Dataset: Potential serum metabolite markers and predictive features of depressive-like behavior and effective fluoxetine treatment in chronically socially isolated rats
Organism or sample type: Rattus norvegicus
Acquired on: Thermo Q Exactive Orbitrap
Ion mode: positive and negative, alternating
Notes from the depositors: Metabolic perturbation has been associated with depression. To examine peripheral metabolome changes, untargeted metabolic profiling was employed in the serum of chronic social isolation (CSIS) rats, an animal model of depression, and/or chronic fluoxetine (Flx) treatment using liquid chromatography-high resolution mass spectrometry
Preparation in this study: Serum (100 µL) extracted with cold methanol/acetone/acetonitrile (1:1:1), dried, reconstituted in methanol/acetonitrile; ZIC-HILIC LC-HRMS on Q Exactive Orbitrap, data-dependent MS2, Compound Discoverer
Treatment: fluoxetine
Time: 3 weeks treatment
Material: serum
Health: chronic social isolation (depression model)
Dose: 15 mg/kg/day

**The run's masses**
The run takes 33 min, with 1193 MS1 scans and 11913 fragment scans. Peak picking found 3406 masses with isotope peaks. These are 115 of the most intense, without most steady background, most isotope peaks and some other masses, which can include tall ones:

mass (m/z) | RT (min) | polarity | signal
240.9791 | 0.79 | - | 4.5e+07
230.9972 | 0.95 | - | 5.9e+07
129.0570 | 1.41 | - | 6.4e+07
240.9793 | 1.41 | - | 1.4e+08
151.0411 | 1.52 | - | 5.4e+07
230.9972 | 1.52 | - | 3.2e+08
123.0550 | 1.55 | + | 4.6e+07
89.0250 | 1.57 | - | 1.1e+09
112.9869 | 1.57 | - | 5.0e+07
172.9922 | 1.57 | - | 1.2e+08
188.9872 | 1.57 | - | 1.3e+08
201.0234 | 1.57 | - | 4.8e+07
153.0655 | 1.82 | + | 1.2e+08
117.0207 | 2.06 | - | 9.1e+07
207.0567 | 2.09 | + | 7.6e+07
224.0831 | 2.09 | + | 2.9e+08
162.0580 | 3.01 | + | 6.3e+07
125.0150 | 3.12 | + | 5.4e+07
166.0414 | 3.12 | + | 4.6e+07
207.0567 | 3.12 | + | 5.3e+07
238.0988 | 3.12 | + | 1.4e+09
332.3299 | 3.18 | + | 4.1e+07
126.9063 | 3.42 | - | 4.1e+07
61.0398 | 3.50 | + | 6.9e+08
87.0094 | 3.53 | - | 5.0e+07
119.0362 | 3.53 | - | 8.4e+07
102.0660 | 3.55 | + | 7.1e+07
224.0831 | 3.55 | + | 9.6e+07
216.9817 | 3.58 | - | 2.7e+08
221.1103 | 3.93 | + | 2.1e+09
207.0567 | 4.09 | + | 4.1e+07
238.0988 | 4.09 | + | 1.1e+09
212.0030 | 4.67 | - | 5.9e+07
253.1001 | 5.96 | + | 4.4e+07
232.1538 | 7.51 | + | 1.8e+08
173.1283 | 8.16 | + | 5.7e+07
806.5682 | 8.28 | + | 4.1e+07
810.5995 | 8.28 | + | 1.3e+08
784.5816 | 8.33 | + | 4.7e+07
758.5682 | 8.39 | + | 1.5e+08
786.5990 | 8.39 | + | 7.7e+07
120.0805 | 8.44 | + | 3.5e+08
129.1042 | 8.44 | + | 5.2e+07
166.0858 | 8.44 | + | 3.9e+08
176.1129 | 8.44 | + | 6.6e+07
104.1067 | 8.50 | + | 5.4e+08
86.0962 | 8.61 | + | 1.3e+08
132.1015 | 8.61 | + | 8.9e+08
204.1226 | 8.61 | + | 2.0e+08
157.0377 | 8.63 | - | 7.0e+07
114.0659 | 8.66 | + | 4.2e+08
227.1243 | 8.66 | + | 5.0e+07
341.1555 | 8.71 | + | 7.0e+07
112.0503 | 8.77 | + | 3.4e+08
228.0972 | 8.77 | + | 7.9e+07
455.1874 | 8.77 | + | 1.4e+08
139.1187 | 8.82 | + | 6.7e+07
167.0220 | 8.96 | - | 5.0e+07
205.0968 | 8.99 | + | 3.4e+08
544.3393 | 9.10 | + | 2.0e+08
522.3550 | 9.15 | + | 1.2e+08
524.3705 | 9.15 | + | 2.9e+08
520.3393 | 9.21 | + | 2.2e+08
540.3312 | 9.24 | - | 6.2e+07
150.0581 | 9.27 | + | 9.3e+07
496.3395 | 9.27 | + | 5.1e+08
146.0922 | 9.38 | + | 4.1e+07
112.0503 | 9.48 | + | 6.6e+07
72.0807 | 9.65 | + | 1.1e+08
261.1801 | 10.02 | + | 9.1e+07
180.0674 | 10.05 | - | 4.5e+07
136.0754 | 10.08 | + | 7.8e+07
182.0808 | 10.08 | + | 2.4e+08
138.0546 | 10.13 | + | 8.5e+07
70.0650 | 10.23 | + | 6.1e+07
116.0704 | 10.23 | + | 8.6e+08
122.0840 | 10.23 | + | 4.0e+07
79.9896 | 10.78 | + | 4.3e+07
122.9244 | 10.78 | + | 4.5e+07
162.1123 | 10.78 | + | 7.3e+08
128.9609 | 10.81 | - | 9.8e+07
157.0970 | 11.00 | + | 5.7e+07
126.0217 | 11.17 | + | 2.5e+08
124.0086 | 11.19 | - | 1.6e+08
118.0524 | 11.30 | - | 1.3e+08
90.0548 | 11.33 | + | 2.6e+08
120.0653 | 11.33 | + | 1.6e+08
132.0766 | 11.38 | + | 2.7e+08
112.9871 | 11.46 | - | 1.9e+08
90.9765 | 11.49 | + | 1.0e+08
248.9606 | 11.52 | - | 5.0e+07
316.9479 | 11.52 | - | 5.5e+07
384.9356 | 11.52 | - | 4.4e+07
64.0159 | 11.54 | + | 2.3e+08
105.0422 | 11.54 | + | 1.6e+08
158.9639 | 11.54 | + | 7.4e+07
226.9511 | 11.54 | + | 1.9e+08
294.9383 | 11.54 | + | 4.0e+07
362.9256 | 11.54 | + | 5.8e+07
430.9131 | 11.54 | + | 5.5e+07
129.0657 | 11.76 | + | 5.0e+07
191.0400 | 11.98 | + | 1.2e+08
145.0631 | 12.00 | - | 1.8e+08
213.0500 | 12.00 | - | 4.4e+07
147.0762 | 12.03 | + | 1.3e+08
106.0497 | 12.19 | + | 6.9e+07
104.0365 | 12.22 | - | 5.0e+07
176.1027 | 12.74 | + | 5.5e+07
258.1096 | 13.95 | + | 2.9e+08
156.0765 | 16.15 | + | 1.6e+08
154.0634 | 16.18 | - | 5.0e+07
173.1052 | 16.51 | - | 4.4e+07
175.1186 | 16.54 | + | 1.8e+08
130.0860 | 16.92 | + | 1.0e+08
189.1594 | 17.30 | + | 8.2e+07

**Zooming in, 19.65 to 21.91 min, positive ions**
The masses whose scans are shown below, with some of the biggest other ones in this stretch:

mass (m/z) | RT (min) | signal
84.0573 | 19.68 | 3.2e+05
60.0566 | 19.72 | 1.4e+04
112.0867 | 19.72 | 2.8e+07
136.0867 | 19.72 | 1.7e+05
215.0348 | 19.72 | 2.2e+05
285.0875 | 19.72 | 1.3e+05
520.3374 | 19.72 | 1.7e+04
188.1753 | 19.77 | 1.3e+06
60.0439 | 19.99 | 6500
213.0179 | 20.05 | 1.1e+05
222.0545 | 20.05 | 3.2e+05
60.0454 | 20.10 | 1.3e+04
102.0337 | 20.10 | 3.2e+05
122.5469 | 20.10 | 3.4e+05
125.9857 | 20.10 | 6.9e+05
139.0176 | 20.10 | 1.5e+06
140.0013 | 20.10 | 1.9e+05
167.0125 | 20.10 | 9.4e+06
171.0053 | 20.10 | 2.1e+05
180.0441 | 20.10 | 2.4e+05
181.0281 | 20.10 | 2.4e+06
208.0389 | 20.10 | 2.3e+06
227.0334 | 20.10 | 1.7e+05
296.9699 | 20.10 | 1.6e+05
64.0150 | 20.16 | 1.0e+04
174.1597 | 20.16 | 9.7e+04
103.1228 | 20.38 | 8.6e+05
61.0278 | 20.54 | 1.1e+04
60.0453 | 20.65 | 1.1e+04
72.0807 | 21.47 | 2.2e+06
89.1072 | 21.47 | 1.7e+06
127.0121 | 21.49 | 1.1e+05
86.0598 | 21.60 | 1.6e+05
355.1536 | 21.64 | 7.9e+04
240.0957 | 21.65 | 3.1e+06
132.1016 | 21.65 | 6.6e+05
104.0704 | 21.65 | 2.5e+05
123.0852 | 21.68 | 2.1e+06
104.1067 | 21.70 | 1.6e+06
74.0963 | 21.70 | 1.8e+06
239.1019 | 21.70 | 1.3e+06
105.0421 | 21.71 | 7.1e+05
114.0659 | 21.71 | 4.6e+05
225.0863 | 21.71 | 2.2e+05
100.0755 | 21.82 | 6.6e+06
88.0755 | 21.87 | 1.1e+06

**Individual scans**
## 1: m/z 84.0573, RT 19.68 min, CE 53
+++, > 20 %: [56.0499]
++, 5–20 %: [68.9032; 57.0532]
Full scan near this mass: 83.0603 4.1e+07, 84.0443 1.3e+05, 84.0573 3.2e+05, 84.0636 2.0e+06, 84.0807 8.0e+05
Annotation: C3H6N3+; most likely C3H5N3 as [M+H]+. No structure assigned. The spectrum may be mixed.

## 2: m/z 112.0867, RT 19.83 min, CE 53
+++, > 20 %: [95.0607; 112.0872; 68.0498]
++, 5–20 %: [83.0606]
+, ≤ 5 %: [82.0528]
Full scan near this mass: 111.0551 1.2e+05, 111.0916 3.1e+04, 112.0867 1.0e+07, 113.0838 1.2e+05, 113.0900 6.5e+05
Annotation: Level 2: Histamine | C5H9N3 | [M+H]+ | c1nc(CCN)c[nH]1

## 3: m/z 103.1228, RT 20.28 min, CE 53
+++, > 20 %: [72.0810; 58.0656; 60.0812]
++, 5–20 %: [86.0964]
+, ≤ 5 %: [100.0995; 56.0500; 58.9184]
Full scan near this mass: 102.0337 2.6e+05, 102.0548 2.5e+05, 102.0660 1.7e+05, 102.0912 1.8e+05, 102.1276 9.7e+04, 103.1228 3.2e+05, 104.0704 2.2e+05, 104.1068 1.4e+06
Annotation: C5H15N2+; most likely C5H14N2 as [M+H]+. No structure assigned.

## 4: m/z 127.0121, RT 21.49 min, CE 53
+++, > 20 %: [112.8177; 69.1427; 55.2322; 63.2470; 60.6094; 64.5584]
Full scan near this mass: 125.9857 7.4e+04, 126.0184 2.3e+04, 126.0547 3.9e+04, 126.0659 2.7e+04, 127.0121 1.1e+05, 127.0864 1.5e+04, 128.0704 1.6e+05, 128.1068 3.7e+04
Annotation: Best ion formula, uncertain: C7H6Cl+. The selected precursor is its M+2 isotope peak.

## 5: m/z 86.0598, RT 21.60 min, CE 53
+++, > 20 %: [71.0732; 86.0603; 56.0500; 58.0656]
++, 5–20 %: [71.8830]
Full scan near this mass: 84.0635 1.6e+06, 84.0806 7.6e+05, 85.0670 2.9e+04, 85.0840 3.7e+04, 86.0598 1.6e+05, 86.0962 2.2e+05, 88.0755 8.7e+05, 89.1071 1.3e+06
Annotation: C4H8NO+; most likely C4H7NO as [M+H]+. No structure assigned. The spectrum may be mixed.

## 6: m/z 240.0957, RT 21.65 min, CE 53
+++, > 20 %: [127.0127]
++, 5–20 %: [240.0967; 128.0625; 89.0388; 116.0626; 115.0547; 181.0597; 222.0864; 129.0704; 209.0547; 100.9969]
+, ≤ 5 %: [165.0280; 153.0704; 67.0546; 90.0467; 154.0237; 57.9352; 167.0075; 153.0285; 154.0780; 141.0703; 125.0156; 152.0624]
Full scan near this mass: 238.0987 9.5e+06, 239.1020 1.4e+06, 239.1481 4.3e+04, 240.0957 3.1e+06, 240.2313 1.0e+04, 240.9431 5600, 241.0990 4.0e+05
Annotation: The ion is C13H17ClNO+. The selected precursor is its M+2 isotope peak.

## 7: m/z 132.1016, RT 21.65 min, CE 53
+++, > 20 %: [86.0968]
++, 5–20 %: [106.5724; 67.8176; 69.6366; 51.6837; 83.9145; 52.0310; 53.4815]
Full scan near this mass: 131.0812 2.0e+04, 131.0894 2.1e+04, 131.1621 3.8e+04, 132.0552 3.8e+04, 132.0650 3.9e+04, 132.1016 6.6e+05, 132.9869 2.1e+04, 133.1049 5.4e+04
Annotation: C6H14NO2+; most likely C6H13NO2 as [M+H]+. No structure assigned.
Chance of each structure for C6H13NO2 [M+H]+: Isoleucine, CCC(C)C(N)C(=O)O, p=0.27; Leucine, CC(C)CC(N)C(=O)O, p=0.06; Norleucine, CCCCC(N)C(=O)O, p=0.03; not listed, p=0.64

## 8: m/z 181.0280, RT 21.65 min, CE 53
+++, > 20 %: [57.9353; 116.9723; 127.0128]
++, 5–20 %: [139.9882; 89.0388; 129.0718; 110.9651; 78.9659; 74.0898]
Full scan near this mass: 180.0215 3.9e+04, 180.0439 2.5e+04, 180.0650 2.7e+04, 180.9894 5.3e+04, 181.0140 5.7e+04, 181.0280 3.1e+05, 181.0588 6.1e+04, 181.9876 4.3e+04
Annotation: Reads as inorganic or metal-containing ion.

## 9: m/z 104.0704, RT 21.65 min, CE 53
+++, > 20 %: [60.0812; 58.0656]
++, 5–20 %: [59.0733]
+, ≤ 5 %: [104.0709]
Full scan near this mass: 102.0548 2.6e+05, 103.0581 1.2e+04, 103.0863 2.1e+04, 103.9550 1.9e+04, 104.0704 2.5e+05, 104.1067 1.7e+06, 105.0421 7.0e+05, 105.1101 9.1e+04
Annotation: C4H10NO2+; most likely C4H9NO2 as [M+H]+. No structure assigned. The spectrum may be mixed.

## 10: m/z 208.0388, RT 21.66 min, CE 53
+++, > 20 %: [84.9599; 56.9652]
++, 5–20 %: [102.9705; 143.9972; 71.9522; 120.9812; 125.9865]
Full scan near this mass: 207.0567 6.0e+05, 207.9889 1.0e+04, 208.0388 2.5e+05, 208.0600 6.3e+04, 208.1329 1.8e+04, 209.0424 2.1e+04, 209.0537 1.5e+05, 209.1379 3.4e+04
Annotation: Reads as inorganic or metal-containing ion.

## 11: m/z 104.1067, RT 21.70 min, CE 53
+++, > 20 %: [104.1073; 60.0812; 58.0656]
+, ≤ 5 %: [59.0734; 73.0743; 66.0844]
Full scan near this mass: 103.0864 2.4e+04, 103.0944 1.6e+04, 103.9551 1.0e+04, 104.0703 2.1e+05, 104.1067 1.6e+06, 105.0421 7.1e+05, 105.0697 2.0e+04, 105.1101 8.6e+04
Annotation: Tentatively Choline, C[N+](C)(C)CCO (C5H14NO, [M]+). Likely class: Organonitrogen compounds.
Chance of each structure for C5H14NO [M]+: Choline, C[N+](C)(C)CCO, p=0.58; not listed, p=0.42

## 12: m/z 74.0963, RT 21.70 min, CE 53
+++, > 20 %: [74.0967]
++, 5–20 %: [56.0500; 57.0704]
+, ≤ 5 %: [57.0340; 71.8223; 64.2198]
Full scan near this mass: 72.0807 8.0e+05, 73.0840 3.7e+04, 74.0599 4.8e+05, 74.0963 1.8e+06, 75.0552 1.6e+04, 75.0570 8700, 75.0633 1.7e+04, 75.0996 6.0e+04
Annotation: Best ion formula, uncertain: C4H12N+.

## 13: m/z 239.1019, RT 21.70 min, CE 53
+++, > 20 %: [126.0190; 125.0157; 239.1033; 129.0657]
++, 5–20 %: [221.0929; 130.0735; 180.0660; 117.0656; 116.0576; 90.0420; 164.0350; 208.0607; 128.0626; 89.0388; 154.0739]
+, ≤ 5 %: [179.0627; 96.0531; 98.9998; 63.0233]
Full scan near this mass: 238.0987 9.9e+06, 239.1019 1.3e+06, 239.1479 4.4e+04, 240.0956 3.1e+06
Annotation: The ion is C13H17ClNO+. The selected precursor is its M+1 isotope peak.

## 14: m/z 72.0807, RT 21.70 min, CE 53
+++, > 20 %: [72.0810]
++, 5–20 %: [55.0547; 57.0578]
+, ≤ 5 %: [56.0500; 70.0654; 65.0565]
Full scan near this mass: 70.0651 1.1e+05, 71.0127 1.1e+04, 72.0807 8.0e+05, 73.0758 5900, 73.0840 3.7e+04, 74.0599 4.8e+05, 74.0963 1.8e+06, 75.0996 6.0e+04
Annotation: The ion is C4H10N+.

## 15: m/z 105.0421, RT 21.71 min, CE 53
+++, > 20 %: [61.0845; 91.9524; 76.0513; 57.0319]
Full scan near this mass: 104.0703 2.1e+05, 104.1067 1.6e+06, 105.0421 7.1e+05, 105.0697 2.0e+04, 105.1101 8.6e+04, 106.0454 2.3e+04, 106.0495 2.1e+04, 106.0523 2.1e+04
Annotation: The ion is C4H6N2Na+. Another ion of the same compound would help confirm this.

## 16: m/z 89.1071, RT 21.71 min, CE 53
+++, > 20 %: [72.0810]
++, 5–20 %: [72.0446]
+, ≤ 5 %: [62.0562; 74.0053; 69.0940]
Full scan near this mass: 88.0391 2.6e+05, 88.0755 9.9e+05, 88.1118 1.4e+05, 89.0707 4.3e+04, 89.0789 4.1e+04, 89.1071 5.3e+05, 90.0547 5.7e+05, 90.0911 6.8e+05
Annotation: C4H13N2+; most likely C4H12N2 as [M+H]+. No structure assigned.
Chance of each structure for C4H12N2 [M+H]+: Putrescine, NCCCCN, p=0.14; 1,1-Dimethylethylenediamine, CN(C)CCN, p=0.06; N'-methylpropane-1,3-diamine, CNCCCN, p=0.04; N-Ethylethylenediamine, CCNCCN, p=0.04; not listed, p=0.72

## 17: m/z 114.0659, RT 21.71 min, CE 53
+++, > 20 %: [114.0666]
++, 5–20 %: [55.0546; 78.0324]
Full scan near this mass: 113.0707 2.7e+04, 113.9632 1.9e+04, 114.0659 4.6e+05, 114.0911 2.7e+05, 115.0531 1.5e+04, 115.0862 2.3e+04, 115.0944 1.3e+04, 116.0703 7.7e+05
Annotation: The ion is C4H8N3O+. This scan alone may not settle the call.

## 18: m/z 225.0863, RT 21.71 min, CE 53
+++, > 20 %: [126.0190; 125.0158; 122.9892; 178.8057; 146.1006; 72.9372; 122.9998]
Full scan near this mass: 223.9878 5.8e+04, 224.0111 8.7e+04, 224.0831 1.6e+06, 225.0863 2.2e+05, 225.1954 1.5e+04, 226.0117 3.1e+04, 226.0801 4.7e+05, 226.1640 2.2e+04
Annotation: The ion is C10H13N2O4+. This scan alone may not settle the call. Some main peaks are unassigned, so the spectrum may be mixed.

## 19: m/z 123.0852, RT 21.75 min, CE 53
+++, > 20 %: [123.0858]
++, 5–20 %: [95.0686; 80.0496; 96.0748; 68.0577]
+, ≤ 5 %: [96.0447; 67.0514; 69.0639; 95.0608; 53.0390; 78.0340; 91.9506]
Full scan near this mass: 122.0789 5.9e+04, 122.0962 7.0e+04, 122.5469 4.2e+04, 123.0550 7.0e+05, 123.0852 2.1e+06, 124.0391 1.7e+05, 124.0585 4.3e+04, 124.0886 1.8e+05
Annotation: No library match. No confident formula. Losses from the precursor: HCN to 96.0748.

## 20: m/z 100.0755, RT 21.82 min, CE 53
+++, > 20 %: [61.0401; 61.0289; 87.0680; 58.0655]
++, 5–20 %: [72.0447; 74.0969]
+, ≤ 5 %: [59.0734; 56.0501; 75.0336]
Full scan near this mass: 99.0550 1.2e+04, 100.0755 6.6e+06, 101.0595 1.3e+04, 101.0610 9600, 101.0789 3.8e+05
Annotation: The ion is C5H10NO+. Some main peaks are unassigned, so the spectrum may be mixed.

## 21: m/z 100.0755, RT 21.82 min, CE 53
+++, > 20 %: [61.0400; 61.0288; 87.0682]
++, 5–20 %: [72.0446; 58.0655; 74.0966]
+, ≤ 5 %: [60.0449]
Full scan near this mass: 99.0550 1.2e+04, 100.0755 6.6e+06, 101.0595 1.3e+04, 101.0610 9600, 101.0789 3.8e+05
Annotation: The ion is C5H10NO+. Some main peaks are unassigned, so the spectrum may be mixed.

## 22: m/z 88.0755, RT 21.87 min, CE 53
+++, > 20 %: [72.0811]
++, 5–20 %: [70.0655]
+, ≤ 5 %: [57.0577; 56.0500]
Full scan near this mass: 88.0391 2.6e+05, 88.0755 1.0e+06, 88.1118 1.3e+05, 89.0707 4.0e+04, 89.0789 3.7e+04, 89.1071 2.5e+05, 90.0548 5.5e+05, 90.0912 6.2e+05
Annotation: C4H10NO+; most likely C4H9NO as [M+H]+. No structure assigned.

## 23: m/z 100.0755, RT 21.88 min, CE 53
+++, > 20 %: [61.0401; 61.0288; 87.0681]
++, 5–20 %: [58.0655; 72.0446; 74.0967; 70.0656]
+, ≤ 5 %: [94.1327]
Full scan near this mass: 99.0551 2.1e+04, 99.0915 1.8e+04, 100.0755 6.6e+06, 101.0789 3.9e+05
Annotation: The ion is C5H10NO+. Some main peaks are unassigned, so the spectrum may be mixed.

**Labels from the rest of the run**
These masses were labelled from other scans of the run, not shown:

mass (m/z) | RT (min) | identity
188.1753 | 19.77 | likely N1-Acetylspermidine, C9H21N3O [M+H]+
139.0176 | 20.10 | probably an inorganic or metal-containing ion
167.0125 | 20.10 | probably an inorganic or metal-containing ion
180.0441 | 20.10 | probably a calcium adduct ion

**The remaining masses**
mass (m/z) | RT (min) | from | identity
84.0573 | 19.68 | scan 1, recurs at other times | probably C3H5N3 [M+H]+ (the spectrum may be mixed) (perhaps background, or a peak's tail)
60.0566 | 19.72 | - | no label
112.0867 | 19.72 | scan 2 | putatively Histamine, C5H9N3 [M+H]+
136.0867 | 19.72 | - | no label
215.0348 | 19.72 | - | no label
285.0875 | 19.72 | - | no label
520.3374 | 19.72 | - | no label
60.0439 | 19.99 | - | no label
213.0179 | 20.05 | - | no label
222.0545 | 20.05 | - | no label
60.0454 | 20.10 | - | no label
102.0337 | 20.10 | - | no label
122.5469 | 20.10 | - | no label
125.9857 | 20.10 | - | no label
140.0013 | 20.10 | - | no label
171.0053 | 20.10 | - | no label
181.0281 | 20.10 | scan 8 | probably an inorganic or metal-containing ion
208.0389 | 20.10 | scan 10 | probably an inorganic or metal-containing ion
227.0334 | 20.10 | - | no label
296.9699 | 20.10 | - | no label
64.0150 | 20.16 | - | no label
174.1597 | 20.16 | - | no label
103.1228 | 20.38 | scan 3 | probably C5H14N2 [M+H]+
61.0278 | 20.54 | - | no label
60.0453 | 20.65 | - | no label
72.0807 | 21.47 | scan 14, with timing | probably [M+H-NH3]+ of the molecule that gives 89.1072 (C4H12N2)
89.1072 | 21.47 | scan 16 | probably C4H12N2 [M+H]+
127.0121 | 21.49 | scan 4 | perhaps an isotope peak of C7H6Cl+
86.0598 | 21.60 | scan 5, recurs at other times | probably C4H7NO [M+H]+ (the spectrum may be mixed) (perhaps background, or a peak's tail)
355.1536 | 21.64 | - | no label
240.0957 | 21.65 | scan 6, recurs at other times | perhaps an isotope peak of C13H17ClNO+ (perhaps background, or a peak's tail)
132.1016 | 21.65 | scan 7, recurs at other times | probably C6H13NO2 [M+H]+ (perhaps background, or a peak's tail)
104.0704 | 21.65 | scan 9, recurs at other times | probably C4H9NO2 [M+H]+ (the spectrum may be mixed) (perhaps background, or a peak's tail)
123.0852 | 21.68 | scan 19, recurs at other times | no label (perhaps background, or a peak's tail)
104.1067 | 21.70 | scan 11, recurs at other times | tentatively Choline, C5H14NO [M]+ (perhaps background, or a peak's tail)
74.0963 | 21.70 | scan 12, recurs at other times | tentatively C4H12N+ (perhaps background, or a peak's tail)
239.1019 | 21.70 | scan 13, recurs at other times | perhaps an isotope peak of C13H17ClNO+ (perhaps background, or a peak's tail)
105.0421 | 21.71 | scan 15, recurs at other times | probably C4H6N2Na+ (perhaps background, or a peak's tail)
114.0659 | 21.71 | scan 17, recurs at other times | probably C4H8N3O+ (perhaps background, or a peak's tail)
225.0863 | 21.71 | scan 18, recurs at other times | probably C10H13N2O4+ (the spectrum may be mixed) (perhaps background, or a peak's tail)
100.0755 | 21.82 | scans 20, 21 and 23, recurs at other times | probably C5H10NO+ (the spectrum may be mixed) (perhaps background, or a peak's tail)
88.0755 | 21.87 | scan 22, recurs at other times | probably C4H9NO [M+H]+ (perhaps background, or a peak's tail)

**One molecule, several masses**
- At 21.47 min, 2 masses probably come from one molecule, C4H12N2: 89.1072 [M+H]+ and 72.0807 [M+H-NH3]+.